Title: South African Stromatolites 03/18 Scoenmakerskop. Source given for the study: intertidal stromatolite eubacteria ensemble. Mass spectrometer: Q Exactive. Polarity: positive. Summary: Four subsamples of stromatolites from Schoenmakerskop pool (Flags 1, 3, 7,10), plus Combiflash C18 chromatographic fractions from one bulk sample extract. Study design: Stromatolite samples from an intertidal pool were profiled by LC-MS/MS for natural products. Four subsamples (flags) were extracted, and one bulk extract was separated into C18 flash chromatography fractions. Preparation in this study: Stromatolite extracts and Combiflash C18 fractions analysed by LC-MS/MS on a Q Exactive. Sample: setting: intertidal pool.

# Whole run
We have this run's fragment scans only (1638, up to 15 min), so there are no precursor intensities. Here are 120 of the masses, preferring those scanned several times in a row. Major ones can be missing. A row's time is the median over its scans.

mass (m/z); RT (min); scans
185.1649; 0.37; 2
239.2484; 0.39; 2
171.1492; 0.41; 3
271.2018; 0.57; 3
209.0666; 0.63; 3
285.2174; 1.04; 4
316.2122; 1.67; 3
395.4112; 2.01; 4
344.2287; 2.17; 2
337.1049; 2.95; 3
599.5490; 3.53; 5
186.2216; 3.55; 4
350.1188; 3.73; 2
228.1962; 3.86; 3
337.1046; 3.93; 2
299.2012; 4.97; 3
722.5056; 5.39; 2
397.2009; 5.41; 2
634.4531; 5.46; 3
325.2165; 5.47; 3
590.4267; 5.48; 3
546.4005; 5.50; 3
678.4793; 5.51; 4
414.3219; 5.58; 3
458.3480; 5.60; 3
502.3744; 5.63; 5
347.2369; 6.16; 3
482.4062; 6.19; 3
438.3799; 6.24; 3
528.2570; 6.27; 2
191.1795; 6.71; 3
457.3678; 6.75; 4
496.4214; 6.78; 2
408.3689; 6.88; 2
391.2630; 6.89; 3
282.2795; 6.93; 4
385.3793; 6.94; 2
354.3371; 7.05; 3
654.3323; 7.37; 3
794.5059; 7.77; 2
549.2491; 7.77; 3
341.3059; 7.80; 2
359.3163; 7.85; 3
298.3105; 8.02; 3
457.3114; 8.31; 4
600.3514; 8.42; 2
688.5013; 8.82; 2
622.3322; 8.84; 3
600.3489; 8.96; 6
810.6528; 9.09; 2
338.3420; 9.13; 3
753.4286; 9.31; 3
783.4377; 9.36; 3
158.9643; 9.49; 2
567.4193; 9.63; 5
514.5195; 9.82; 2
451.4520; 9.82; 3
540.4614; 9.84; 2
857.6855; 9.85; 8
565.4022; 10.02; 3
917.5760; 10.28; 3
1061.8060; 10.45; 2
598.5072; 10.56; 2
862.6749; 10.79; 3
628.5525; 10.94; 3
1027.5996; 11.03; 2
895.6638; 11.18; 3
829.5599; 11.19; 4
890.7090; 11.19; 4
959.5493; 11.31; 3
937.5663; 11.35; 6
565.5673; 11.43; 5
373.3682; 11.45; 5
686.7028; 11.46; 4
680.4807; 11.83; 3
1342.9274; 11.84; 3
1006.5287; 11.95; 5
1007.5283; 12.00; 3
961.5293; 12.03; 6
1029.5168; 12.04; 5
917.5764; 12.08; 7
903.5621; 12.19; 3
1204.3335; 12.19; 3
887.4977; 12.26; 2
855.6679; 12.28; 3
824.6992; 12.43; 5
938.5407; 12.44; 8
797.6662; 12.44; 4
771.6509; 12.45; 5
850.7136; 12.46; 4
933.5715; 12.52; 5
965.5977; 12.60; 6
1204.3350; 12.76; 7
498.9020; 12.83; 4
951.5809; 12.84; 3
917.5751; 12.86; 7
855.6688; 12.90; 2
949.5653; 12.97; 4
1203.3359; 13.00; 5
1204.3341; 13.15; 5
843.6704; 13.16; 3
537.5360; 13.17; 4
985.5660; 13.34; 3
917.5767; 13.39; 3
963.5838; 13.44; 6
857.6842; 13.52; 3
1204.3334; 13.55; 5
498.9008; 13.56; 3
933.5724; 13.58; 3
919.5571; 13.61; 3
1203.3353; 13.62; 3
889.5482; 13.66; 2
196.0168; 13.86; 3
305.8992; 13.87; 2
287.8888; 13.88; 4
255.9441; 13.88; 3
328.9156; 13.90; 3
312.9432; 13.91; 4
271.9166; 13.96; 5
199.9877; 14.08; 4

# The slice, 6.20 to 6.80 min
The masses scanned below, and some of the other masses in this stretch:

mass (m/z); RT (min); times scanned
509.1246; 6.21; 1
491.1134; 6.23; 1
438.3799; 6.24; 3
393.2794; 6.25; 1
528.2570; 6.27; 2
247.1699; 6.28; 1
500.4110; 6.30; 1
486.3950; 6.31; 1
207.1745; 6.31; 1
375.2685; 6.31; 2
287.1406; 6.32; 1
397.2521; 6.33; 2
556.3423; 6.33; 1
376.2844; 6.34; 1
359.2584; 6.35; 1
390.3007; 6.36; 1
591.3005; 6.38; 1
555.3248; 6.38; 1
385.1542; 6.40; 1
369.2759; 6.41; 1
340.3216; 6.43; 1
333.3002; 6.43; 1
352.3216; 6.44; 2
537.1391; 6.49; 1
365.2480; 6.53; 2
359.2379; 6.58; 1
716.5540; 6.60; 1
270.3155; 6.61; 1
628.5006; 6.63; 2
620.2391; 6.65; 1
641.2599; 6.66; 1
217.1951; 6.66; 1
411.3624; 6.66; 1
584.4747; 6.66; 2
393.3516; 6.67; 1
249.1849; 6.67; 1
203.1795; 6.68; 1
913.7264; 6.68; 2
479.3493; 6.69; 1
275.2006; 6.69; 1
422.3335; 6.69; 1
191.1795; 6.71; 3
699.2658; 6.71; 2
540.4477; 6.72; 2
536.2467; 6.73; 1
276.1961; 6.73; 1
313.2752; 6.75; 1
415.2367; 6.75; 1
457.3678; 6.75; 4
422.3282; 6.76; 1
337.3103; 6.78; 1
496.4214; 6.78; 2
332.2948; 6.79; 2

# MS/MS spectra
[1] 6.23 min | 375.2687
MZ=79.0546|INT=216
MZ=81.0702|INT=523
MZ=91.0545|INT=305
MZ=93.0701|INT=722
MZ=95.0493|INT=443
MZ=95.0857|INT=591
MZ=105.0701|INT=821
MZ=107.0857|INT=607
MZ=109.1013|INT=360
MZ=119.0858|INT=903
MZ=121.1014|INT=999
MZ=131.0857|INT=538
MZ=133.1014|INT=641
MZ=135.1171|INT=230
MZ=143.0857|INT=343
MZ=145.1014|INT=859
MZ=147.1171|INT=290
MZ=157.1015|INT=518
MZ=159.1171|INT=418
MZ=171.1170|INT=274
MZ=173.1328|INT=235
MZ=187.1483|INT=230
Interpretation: Tentative composition C27H35O+. Confidence 0.74.
Peaks:
- 187.1483: C14H19+ (loss of C13H16O)
- 173.1328: C13H17+
- 171.1170: C13H15+
- 159.1171: C12H15+
- 157.1015: C12H13+
- 147.1171: C11H15+
- 145.1014: C11H13+
- 143.0857: C11H11+
- 135.1171: C10H15+
- 133.1014: C10H13+
- 131.0857: C10H11+
- 121.1014: C9H13+
- 119.0858: C9H11+
- 109.1013: C8H13+
- 107.0857: C8H11+
- 105.0701: C8H9+
- 95.0857: C7H11+
- 95.0493: C6H7O+
- 93.0701: C7H9+
- 91.0545: C7H7+
- 81.0702: C6H9+
- 79.0546: C6H7+
Structure candidates, most likely first:
- 0.13 3-hydroxy-10'-apo-alpha-carotenal, CC(C=CC=O)=CC=CC=C(C)C=CC=C(C)C=CC1C(C)=CC(O)CC1(C)C as [M+H-H2O]+
- 0.09 CC(C=CC=O)=CC=CC=C(C)C=CC=C(C)C=CC1C(C)=CC=CC1(C)C as [M+H]+ (in silico)
- 0.78 none of these

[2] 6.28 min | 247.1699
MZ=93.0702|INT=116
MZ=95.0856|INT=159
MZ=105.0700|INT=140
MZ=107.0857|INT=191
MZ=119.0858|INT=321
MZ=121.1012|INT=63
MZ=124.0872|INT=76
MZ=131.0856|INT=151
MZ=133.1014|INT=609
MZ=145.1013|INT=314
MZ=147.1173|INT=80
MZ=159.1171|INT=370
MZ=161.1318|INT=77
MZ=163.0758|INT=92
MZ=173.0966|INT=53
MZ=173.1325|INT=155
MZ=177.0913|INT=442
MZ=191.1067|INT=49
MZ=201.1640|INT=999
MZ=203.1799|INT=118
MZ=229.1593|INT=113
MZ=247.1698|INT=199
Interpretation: Composition C16H23O2+; not identified further. Confidence 1.00.
Peaks:
- 247.1698: C16H23O2+ (precursor)
- 229.1593: C16H21O+ (loss of H2O)
- 203.1799: C15H23+ (loss of CO2)
- 201.1640: C15H21+ (loss of CH2O2)
- 191.1067: C12H15O2+ (loss of C4H8)
- 177.0913: C11H13O2+ (loss of C5H10)
- 173.1325: C13H17+ (loss of C3H6O2)
- 173.0966: C12H13O+ (loss of C4H10O)
- 163.0758: C10H11O2+ (loss of C6H12)
- 161.1318: C12H17+ (loss of C4H6O2)
- 159.1171: C12H15+ (loss of C4H8O2)
- 147.1173: C11H15+ (loss of C5H8O2)
- 145.1013: C11H13+ (loss of C5H10O2)
- 133.1014: C10H13+ (loss of C6H10O2)
- 131.0856: C10H11+ (loss of C6H12O2)
- 121.1012: C9H13+ (loss of C7H10O2)
- 119.0858: C9H11+ (loss of C7H12O2)
- 107.0857: C8H11+ (loss of C8H12O2)
- 105.0700: C8H9+ (loss of C8H14O2)
- 95.0856: C7H11+ (loss of C9H12O2)
- 93.0702: C7H9+ (loss of C9H14O2)

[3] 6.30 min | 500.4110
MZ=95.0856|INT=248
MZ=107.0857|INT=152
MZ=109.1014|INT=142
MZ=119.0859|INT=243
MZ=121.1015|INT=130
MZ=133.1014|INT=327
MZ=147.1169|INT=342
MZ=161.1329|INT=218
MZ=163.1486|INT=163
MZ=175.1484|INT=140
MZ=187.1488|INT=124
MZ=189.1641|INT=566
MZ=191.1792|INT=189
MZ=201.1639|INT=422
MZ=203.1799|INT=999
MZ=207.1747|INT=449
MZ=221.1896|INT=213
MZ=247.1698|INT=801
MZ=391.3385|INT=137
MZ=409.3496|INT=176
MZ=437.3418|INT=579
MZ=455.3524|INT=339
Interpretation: Composition C32H54NO3+; not identified further. Confidence 0.99.
Peaks:
- 455.3524: C30H47O3+ (loss of C2H7N)
- 437.3418: C30H45O2+
- 247.1698: C16H23O2+
- 221.1896: C15H25O+
- 207.1747: C14H23O+
- 203.1799: C15H23+
- 201.1639: C15H21+
- 191.1792: C14H23+
- 189.1641: C14H21+
- 187.1488: C14H19+
- 175.1484: C13H19+
- 163.1486: C12H19+
- 161.1329: C12H17+
- 147.1169: C11H15+
- 133.1014: C10H13+
- 121.1015: C9H13+
- 119.0859: C9H11+
- 109.1014: C8H13+
- 107.0857: C8H11+
- 95.0856: C7H11+

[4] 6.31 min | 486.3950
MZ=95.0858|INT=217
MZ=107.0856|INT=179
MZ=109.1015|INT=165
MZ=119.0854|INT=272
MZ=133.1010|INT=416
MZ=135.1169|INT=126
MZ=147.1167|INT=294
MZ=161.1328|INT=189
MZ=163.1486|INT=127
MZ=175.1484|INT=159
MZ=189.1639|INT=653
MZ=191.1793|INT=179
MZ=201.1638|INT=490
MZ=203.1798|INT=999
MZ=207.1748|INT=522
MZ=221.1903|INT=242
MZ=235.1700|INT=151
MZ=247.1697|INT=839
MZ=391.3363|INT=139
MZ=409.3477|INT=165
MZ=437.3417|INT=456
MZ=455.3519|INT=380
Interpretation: Tentative composition C31H52NO3+. Confidence 0.88. Likely class: Prenol lipids.
Peaks:
- 455.3519: C30H47O3+ (loss of CH5N)
- 437.3417: C30H45O2+
- 409.3477: C29H45O+ (loss of C2H7NO2)
- 391.3363: C29H43+
- 247.1697: C16H23O2+
- 235.1700: C15H23O2+
- 221.1903: C15H25O+
- 207.1748: C14H23O+
- 203.1798: C15H23+
- 201.1638: C15H21+
- 191.1793: C14H23+
- 189.1639: C14H21+
- 175.1484: C13H19+
- 163.1486: C12H19+
- 161.1328: C12H17+
- 147.1167: C11H15+
- 135.1169: C10H15+
- 133.1010: C10H13+
- 119.0854: C9H11+
- 109.1015: C8H13+
- 107.0856: C8H11+
- 95.0858: C7H11+

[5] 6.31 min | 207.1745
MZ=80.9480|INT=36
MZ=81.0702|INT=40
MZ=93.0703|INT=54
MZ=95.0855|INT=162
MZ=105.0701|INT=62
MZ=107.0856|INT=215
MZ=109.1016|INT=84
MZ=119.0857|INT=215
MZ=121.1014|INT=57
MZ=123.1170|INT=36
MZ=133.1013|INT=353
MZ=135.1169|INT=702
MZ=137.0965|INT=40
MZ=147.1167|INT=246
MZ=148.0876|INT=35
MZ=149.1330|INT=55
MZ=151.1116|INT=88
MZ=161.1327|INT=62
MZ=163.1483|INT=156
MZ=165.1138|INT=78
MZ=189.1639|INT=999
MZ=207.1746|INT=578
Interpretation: Composition C14H23O+; not identified further. Confidence 1.00.
Peaks:
- 207.1746: C14H23O+ (precursor)
- 189.1639: C14H21+ (loss of H2O)
- 163.1483: C12H19+ (loss of C2H4O)
- 161.1327: C12H17+ (loss of C2H6O)
- 151.1116: C10H15O+ (loss of C4H8)
- 149.1330: C11H17+ (loss of C3H6O)
- 147.1167: C11H15+ (loss of C3H8O)
- 137.0965: C9H13O+ (loss of C5H10)
- 135.1169: C10H15+ (loss of C4H8O)
- 133.1013: C10H13+ (loss of C4H10O)
- 121.1014: C9H13+ (loss of C5H10O)
- 119.0857: C9H11+ (loss of C5H12O)
- 109.1016: C8H13+ (loss of C6H10O)
- 107.0856: C8H11+ (loss of C6H12O)
- 105.0701: C8H9+ (loss of C6H14O)
- 95.0855: C7H11+ (loss of C7H12O)
- 93.0703: C7H9+ (loss of C7H14O)
- 81.0702: C6H9+ (loss of C8H14O)

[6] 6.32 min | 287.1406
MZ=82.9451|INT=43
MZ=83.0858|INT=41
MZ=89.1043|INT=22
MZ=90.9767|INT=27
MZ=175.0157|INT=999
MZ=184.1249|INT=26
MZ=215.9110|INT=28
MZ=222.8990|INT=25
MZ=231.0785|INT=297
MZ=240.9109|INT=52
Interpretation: C14H24O4P+; most likely C14H23O4P as [M+H]+. No structure assigned. Confidence 0.96.
Peaks:
- 231.0785: C10H16O4P+ (loss of C4H8)
- 175.0157: C6H8O4P+ (loss of C8H16)
- 83.0858: C6H11+

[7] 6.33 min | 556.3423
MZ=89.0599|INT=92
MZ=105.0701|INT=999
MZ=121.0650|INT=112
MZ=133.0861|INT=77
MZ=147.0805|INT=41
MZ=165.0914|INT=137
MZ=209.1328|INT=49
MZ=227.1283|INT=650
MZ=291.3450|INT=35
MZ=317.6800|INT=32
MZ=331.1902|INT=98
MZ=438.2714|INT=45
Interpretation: Tentative formulas, best first: C36H46NO4+, score 0.72. Assuming C36H46NO4+: assigned ions: 331.1902 C20H27O4+, 227.1283 C12H19O4+, 209.1328 C16H17+, 165.0914 C10H13O2+, 147.0805 C10H11O+, 121.0650 C8H9O+, 105.0701 C8H9+. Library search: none.

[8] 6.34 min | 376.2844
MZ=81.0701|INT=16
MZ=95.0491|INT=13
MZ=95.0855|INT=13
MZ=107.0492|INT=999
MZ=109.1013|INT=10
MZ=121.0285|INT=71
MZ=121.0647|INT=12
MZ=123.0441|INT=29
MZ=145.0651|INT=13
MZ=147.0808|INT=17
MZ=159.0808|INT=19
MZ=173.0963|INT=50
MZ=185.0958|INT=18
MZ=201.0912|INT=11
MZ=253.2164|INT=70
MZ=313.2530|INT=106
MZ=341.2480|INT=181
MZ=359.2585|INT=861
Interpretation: Tentative composition C23H38NO3+. Confidence 0.89.
Peaks:
- 359.2585: C23H35O3+ (loss of NH3)
- 341.2480: C23H33O2+ (loss of H2O + NH3)
- 313.2530: C22H33O+ (loss of CH5NO2)
- 253.2164: C16H29O2+ (loss of C7H9NO)
- 173.0963: C12H13O+
- 121.0285: C7H5O2+
- 107.0492: C7H7O+

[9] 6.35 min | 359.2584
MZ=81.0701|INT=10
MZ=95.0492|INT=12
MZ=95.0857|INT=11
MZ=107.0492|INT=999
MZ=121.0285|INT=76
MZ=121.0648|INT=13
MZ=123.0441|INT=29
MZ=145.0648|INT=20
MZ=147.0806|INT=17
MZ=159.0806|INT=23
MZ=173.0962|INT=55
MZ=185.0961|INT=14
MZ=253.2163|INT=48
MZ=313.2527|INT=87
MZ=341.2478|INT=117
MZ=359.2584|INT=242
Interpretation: Composition C23H35O3+; not identified further. Confidence 0.99.
Peaks:
- 359.2584: C23H35O3+ (precursor)
- 341.2478: C23H33O2+ (loss of H2O)
- 313.2527: C22H33O+ (loss of CH2O2)
- 253.2163: C16H29O2+ (loss of C7H6O)
- 173.0962: C12H13O+ (loss of C11H22O2)
- 121.0285: C7H5O2+
- 107.0492: C7H7O+

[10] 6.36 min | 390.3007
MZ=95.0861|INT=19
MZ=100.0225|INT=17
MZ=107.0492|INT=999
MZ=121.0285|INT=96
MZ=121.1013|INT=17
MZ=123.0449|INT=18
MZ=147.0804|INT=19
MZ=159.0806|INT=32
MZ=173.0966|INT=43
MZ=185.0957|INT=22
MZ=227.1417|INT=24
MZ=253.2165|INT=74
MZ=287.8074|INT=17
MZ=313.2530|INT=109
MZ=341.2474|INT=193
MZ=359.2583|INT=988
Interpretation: Composition C24H40NO3+; not identified further. Confidence 0.96.
Peaks:
- 359.2583: C23H35O3+ (loss of CH5N)
- 341.2474: C23H33O2+
- 313.2530: C22H33O+ (loss of C2H7NO2)
- 253.2165: C16H29O2+ (loss of C8H11NO)
- 173.0966: C12H13O+
- 121.0285: C7H5O2+
- 107.0492: C7H7O+

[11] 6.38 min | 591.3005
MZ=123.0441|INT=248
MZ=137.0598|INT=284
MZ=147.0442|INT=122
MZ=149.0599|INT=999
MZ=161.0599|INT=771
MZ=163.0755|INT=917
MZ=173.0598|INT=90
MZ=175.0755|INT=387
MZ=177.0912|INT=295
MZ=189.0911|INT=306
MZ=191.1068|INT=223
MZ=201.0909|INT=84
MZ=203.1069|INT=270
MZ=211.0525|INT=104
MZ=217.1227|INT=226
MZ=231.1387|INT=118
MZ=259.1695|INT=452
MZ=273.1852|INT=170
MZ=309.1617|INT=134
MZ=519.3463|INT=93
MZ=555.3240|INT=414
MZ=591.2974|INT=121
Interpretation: Losses from the precursor: HCl to 555.3240. Small ions: 123.0441 C7H7O2+. Formula: undetermined. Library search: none.

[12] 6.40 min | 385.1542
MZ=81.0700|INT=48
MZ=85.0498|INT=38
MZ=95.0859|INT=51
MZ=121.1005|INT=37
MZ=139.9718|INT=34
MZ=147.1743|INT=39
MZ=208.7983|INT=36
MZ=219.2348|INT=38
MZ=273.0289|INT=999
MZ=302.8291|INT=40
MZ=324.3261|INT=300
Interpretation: [M+Na]+ of C20H27O4P; best candidate, uncertain: 2-Ethylhexyl diphenyl phosphate, CCCCC(CC)COP(=O)(Oc1ccccc1)Oc1ccccc1. Confidence 0.65.
Peaks:
- 273.0289: C12H11NaO4P+ (loss of C8H16)
- 95.0859: C7H11+
- 81.0700: C6H9+
Structure candidates for C20H27O4P [M+Na]+, most likely first:
- 0.65 2-Ethylhexyl diphenyl phosphate, CCCCC(CC)COP(=O)(Oc1ccccc1)Oc1ccccc1
- 0.35 none of these

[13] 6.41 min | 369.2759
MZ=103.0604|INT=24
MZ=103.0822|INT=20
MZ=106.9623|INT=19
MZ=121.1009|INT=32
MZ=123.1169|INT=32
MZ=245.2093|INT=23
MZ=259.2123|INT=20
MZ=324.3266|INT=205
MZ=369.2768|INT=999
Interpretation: Small ions: 123.1169 C9H15+, 121.1009 C9H13+. Formula: undetermined. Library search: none.

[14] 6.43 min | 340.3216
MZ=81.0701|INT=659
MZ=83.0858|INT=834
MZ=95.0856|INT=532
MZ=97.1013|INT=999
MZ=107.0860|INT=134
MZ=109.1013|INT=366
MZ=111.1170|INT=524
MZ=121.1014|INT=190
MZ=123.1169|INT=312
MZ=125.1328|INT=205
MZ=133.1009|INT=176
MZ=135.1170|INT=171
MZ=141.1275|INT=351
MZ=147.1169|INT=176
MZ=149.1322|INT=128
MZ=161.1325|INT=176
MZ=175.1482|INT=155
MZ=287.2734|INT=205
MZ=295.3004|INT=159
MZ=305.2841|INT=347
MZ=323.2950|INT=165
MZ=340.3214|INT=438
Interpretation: Composition C21H42NO2+; not identified further. Confidence 0.99.
Peaks:
- 340.3214: C21H42NO2+ (precursor)
- 323.2950: C21H39O2+ (loss of NH3)
- 305.2841: C21H37O+ (loss of H2O + NH3)
- 295.3004: C20H39O+ (loss of CH3NO)
- 287.2734: C21H35+ (loss of 2 H2O + NH3)
- 175.1482: C13H19+
- 161.1325: C12H17+
- 149.1322: C11H17+
- 147.1169: C11H15+
- 141.1275: C9H17O+ (loss of C12H25NO)
- 135.1170: C10H15+
- 133.1009: C10H13+
- 125.1328: C9H17+
- 123.1169: C9H15+
- 121.1014: C9H13+
- 111.1170: C8H15+
- 109.1013: C8H13+
- 107.0860: C8H11+
- 97.1013: C7H13+
- 95.0856: C7H11+
- 83.0858: C6H11+
- 81.0701: C6H9+

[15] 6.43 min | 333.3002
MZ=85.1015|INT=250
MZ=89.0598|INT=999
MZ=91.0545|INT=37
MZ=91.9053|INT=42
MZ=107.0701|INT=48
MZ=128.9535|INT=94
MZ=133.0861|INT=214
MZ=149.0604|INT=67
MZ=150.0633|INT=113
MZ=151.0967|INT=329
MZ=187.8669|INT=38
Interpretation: [M+H]+ of C19H40O4; a weak lead is 2-[2-(2-tridecoxyethoxy)ethoxy]ethanol, CCCCCCCCCCCCCOCCOCCOCCO or something close to it. Confidence 0.61.
Peaks:
- 151.0967: C6H15O4+ (loss of C13H26)
- 107.0701: C4H11O3+
- 85.1015: C6H13+

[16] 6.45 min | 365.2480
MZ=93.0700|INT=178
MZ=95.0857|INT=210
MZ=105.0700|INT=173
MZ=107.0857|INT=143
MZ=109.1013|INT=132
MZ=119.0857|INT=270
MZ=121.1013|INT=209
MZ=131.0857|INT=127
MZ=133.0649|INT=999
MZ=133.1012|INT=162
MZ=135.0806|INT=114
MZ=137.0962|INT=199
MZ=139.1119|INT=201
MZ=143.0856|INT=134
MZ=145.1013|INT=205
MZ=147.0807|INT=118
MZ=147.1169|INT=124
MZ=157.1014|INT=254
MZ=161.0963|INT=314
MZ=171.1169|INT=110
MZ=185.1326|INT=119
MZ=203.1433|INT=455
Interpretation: C25H33O2+; most likely C25H32O2 as [M+H]+. No structure assigned. Confidence 0.99. Likely class: Prenol lipids.
Peaks:
- 203.1433: C14H19O+ (loss of C11H14O)
- 185.1326: C14H17+ (loss of C11H16O2)
- 171.1169: C13H15+ (loss of C12H18O2)
- 161.0963: C11H13O+
- 157.1014: C12H13+
- 147.1169: C11H15+
- 147.0807: C10H11O+
- 145.1013: C11H13+
- 143.0856: C11H11+
- 139.1119: C9H15O+
- 137.0962: C9H13O+
- 135.0806: C9H11O+
- 133.1012: C10H13+
- 133.0649: C9H9O+
- 131.0857: C10H11+
- 121.1013: C9H13+
- 119.0857: C9H11+
- 109.1013: C8H13+
- 107.0857: C8H11+
- 105.0700: C8H9+
- 95.0857: C7H11+
- 93.0700: C7H9+
Structure candidates for C25H32O2 [M+H]+, most likely first:
- 0.09 CC(C=O)=CC=CC=C(C)C=CC=C(C)C=CC1=C(C)C(=O)CCC1(C)C (in silico)
- 0.04 CC(C=CC1=C(O)CCCC1(C)C)=CC=CC(C)=Cc1ccc(O)c(C)c1
- 0.87 none of these

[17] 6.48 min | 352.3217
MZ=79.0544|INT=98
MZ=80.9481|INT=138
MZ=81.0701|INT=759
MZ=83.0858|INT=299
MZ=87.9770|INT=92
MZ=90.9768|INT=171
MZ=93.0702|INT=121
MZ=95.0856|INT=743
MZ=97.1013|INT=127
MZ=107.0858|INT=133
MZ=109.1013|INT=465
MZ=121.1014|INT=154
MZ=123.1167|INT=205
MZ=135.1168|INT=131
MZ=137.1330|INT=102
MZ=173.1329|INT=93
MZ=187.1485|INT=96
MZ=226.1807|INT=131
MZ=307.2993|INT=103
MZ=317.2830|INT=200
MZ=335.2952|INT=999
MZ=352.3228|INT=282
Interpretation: A weak lead: FA 22:3, C22H38O2, [M+NH4]+. Confidence 0.53.
Peaks:
- 352.3228: C22H42NO2+ (precursor)
- 335.2952: C22H39O2+ (loss of NH3)
- 307.2993: C21H39O+ (loss of CH3NO)
- 226.1807: C13H24NO2+ (loss of C9H18)
- 187.1485: C14H19+
- 173.1329: C13H17+
- 137.1330: C10H17+
- 135.1168: C10H15+
- 123.1167: C9H15+
- 121.1014: C9H13+
- 109.1013: C8H13+
- 107.0858: C8H11+
- 97.1013: C7H13+
- 95.0856: C7H11+
- 93.0702: C7H9+
- 83.0858: C6H11+
- 81.0701: C6H9+
- 79.0544: C6H7+

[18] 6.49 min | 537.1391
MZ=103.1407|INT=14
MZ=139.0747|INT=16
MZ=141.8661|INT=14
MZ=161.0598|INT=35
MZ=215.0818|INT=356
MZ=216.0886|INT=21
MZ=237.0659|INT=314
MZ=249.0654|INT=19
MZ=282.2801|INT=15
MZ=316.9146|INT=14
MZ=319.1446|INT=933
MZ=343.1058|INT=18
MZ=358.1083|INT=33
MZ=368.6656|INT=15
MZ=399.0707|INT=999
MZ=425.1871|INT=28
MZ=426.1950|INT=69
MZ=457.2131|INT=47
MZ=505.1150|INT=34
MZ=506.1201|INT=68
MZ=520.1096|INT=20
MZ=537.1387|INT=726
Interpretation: Tentative composition C28H30BrN2O4+. Confidence 0.59.
Peaks:
- 537.1387: C28H30BrN2O4+ (precursor)
- 457.2131: C28H29N2O4+ (loss of HBr)
- 399.0707: C20H20BrN2O2+ (loss of C8H10O2)
- 319.1446: C20H19N2O2+
- 237.0659: C14H9N2O2+
- 215.0818: C12H11N2O2+

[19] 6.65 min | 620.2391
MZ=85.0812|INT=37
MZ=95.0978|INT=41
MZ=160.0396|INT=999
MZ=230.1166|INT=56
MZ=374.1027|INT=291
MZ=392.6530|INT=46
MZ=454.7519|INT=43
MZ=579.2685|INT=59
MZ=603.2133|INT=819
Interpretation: Losses from the precursor: NH3 to 603.2133. Tentative formulas, best first: C36H34N3O7+, score 0.56. The first would be C36H30N2O7 as [M+NH4]+. Assuming C36H34N3O7+: assigned ions: 603.2133 C36H31N2O7+, 374.1027 C22H16NO5+, 160.0396 C9H6NO2+. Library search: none.

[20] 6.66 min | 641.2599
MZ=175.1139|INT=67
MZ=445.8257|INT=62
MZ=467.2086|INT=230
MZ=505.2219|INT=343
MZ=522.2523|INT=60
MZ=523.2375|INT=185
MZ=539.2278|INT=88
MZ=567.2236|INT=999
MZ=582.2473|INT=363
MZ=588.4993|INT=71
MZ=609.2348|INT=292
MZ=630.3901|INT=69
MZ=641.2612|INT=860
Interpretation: Tentative composition C35H37N4O8+. A better scan would help confirm this. Confidence 0.60.
Peaks:
- 641.2612: C35H37N4O8+ (precursor)
- 609.2348: C34H33N4O7+ (loss of CH4O)
- 567.2236: C32H31N4O6+ (loss of C3H6O2)
- 539.2278: C31H31N4O5+ (loss of C4H6O3)
- 523.2375: C33H33NO5+•
- 505.2219: C30H33O7+ (loss of C5H4N4O)

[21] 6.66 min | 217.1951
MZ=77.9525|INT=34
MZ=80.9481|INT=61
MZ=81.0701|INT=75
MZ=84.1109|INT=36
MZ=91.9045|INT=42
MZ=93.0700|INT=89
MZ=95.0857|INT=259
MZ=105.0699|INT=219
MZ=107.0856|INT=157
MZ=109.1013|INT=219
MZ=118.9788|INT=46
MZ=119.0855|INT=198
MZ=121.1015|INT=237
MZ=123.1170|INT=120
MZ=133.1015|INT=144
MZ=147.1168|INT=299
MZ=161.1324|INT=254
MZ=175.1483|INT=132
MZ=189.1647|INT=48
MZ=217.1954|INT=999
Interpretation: Composition C16H25+; not identified further. Confidence 1.00.
Peaks:
- 217.1954: C16H25+ (precursor)
- 189.1647: C14H21+ (loss of C2H4)
- 175.1483: C13H19+ (loss of C3H6)
- 161.1324: C12H17+ (loss of C4H8)
- 147.1168: C11H15+ (loss of C5H10)
- 133.1015: C10H13+ (loss of C6H12)
- 123.1170: C9H15+ (loss of C7H10)
- 121.1015: C9H13+ (loss of C7H12)
- 119.0855: C9H11+ (loss of C7H14)
- 109.1013: C8H13+ (loss of C8H12)
- 107.0856: C8H11+ (loss of C8H14)
- 105.0699: C8H9+ (loss of C8H16)
- 95.0857: C7H11+ (loss of C9H14)
- 93.0700: C7H9+ (loss of C9H16)
- 81.0701: C6H9+ (loss of C10H16)

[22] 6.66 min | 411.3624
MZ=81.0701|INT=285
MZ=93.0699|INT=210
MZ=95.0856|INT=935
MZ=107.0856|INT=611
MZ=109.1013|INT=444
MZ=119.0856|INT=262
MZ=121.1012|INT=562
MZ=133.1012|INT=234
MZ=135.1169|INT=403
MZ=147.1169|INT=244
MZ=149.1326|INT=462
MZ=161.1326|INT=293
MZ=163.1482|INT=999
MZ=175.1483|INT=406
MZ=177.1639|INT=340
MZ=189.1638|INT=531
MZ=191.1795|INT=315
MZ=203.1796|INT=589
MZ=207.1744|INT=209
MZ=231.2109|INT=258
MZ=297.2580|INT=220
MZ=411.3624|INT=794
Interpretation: Composition C29H47O+; not identified further. Confidence 1.00. Likely class: Prenol lipids.
Peaks:
- 411.3624: C29H47O+ (precursor)
- 297.2580: C22H33+ (loss of C7H14O)
- 231.2109: C17H27+ (loss of C12H20O)
- 207.1744: C14H23O+
- 203.1796: C15H23+
- 191.1795: C14H23+
- 189.1638: C14H21+
- 177.1639: C13H21+
- 175.1483: C13H19+
- 163.1482: C12H19+
- 161.1326: C12H17+
- 149.1326: C11H17+
- 147.1169: C11H15+
- 135.1169: C10H15+
- 133.1012: C10H13+
- 121.1012: C9H13+
- 119.0856: C9H11+
- 109.1013: C8H13+
- 107.0856: C8H11+
- 95.0856: C7H11+
- 93.0699: C7H9+
- 81.0701: C6H9+

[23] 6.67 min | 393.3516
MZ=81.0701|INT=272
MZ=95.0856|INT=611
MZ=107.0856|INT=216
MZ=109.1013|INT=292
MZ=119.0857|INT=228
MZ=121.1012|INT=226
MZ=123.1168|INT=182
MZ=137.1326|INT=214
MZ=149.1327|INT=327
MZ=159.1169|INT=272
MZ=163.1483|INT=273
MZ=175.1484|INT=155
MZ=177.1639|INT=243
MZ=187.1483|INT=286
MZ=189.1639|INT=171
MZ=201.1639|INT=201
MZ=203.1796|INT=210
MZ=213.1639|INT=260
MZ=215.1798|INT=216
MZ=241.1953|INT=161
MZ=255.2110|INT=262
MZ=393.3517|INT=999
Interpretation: Tentative composition C29H45+. Confidence 0.86.
Peaks:
- 393.3517: C29H45+ (precursor)
- 255.2110: C19H27+ (loss of C10H18)
- 241.1953: C18H25+ (loss of C11H20)
- 215.1798: C16H23+ (loss of C13H22)
- 213.1639: C16H21+ (loss of C13H24)
- 203.1796: C15H23+ (loss of C14H22)
- 201.1639: C15H21+ (loss of C14H24)
- 189.1639: C14H21+
- 187.1483: C14H19+
- 177.1639: C13H21+
- 175.1484: C13H19+
- 163.1483: C12H19+
- 159.1169: C12H15+
- 149.1327: C11H17+
- 137.1326: C10H17+
- 123.1168: C9H15+
- 121.1012: C9H13+
- 119.0857: C9H11+
- 109.1013: C8H13+
- 107.0856: C8H11+
- 95.0856: C7H11+
- 81.0701: C6H9+

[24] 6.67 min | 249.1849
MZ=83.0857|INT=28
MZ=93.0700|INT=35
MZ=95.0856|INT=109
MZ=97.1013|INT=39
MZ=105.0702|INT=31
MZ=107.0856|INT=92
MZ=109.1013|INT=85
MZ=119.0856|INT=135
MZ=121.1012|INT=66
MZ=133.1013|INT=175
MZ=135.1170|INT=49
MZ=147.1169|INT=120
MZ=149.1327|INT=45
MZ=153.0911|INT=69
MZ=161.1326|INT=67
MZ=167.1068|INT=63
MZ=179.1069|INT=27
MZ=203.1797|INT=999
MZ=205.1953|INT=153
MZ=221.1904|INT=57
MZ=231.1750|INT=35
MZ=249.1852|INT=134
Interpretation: Composition C16H25O2+; not identified further. Confidence 1.00.
Peaks:
- 249.1852: C16H25O2+ (precursor)
- 221.1904: C15H25O+ (loss of CO)
- 205.1953: C15H25+ (loss of CO2)
- 203.1797: C15H23+ (loss of CH2O2)
- 167.1068: C10H15O2+ (loss of C6H10)
- 161.1326: C12H17+ (loss of C4H8O2)
- 153.0911: C9H13O2+ (loss of C7H12)
- 149.1327: C11H17+ (loss of C5H8O2)
- 147.1169: C11H15+ (loss of C5H10O2)
- 135.1170: C10H15+ (loss of C6H10O2)
- 133.1013: C10H13+ (loss of C6H12O2)
- 121.1012: C9H13+ (loss of C7H12O2)
- 119.0856: C9H11+ (loss of C7H14O2)
- 109.1013: C8H13+ (loss of C8H12O2)
- 107.0856: C8H11+ (loss of C8H14O2)
- 95.0856: C7H11+ (loss of C9H14O2)

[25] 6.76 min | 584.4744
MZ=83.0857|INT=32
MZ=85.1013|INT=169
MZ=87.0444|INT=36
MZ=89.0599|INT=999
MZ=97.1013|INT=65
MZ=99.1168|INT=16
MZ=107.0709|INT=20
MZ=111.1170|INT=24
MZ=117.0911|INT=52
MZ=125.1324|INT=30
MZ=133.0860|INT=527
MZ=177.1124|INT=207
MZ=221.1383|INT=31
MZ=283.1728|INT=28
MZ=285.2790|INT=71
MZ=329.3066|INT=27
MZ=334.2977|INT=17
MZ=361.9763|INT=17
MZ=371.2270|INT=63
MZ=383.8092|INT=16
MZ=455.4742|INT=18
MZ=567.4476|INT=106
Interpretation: [M+NH4]+ of C30H62O9; a weak lead is CCCCCCCCCCCCCCOCCOCCOCCOCCOCCOCCOCCOCCO or something close to it. Confidence 0.65. Likely class: Organooxygen compounds.
Peaks:
- 567.4476: C30H63O9+ (loss of NH3)
- 371.2270: C16H35O9+
- 285.2790: C18H37O2+
- 177.1124: C8H17O4+
- 133.0860: C6H13O3+
- 117.0911: C6H13O2+
- 97.1013: C7H13+
- 89.0599: C4H9O2+
- 85.1013: C6H13+

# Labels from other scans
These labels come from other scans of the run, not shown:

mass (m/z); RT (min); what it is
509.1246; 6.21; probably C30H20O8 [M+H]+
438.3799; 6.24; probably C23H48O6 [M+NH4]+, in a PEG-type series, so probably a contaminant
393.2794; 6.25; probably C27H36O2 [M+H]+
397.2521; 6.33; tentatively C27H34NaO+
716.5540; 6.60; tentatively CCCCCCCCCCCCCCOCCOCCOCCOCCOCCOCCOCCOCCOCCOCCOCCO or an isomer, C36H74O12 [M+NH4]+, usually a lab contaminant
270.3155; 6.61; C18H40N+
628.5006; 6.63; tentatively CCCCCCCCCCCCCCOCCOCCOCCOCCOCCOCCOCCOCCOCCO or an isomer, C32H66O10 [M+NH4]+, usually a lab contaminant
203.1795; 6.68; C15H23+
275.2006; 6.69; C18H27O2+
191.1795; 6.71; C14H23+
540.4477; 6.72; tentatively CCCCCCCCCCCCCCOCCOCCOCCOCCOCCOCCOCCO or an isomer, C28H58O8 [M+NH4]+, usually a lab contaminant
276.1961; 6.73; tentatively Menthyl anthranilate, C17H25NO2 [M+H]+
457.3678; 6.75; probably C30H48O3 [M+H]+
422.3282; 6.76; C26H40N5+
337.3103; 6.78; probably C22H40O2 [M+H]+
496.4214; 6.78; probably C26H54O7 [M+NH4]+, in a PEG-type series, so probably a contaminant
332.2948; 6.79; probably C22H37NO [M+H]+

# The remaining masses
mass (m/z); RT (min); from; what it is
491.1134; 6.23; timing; probably [M+H-H2O]+ of the molecule that gives 509.1246 (C30H20O8)
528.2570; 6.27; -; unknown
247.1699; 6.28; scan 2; C16H23O2+
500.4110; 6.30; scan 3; C32H54NO3+
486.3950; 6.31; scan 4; tentatively C31H52NO3+
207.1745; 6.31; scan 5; C14H23O+
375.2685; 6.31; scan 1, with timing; probably [M+H-H2O]+ of the molecule that gives 393.2794 (C27H36O2)
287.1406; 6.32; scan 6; probably C14H23O4P [M+H]+
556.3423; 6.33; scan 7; unknown
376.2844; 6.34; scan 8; tentatively C23H38NO3+
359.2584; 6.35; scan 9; C23H35O3+
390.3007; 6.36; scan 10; C24H40NO3+
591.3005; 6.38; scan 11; unknown
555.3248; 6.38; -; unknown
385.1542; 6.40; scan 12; tentatively 2-Ethylhexyl diphenyl phosphate, C20H27O4P [M+Na]+, usually a lab contaminant
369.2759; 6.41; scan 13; unknown
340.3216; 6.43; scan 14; C21H42NO2+
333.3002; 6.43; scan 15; tentatively 2-[2-(2-tridecoxyethoxy)ethoxy]ethanol or an isomer, C19H40O4 [M+H]+, usually a lab contaminant
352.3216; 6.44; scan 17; tentatively FA 22:3, C22H38O2 [M+NH4]+
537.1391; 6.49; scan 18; tentatively C28H30BrN2O4+
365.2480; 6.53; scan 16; probably C25H32O2 [M+H]+
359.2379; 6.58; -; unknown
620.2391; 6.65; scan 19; unknown
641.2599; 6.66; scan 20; tentatively C35H37N4O8+
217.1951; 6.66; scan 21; C16H25+
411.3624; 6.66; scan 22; C29H47O+
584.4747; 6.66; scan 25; tentatively CCCCCCCCCCCCCCOCCOCCOCCOCCOCCOCCOCCOCCO or an isomer, C30H62O9 [M+NH4]+, usually a lab contaminant
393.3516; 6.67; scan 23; tentatively C29H45+
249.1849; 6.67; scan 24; C16H25O2+
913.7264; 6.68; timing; probably [2M+H]+ of the molecule that gives 457.3678 (C30H48O3)
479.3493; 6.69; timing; probably [M+Na]+ of the molecule that gives 457.3678 (C30H48O3)
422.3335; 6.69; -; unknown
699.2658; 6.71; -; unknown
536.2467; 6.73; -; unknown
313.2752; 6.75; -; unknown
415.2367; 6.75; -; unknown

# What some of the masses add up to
- At 6.21 min, 2 masses probably come from one molecule, C30H20O8: 509.1246 [M+H]+ and 491.1134 [M+H-H2O]+.
- At 6.25 min, 2 masses probably come from one molecule, C27H36O2: 393.2794 [M+H]+ and 375.2685 [M+H-H2O]+.
- At 6.75 min, 3 masses probably come from one molecule, C30H48O3: 457.3678 [M+H]+, 479.3493 [M+Na]+ and 913.7264 [2M+H]+.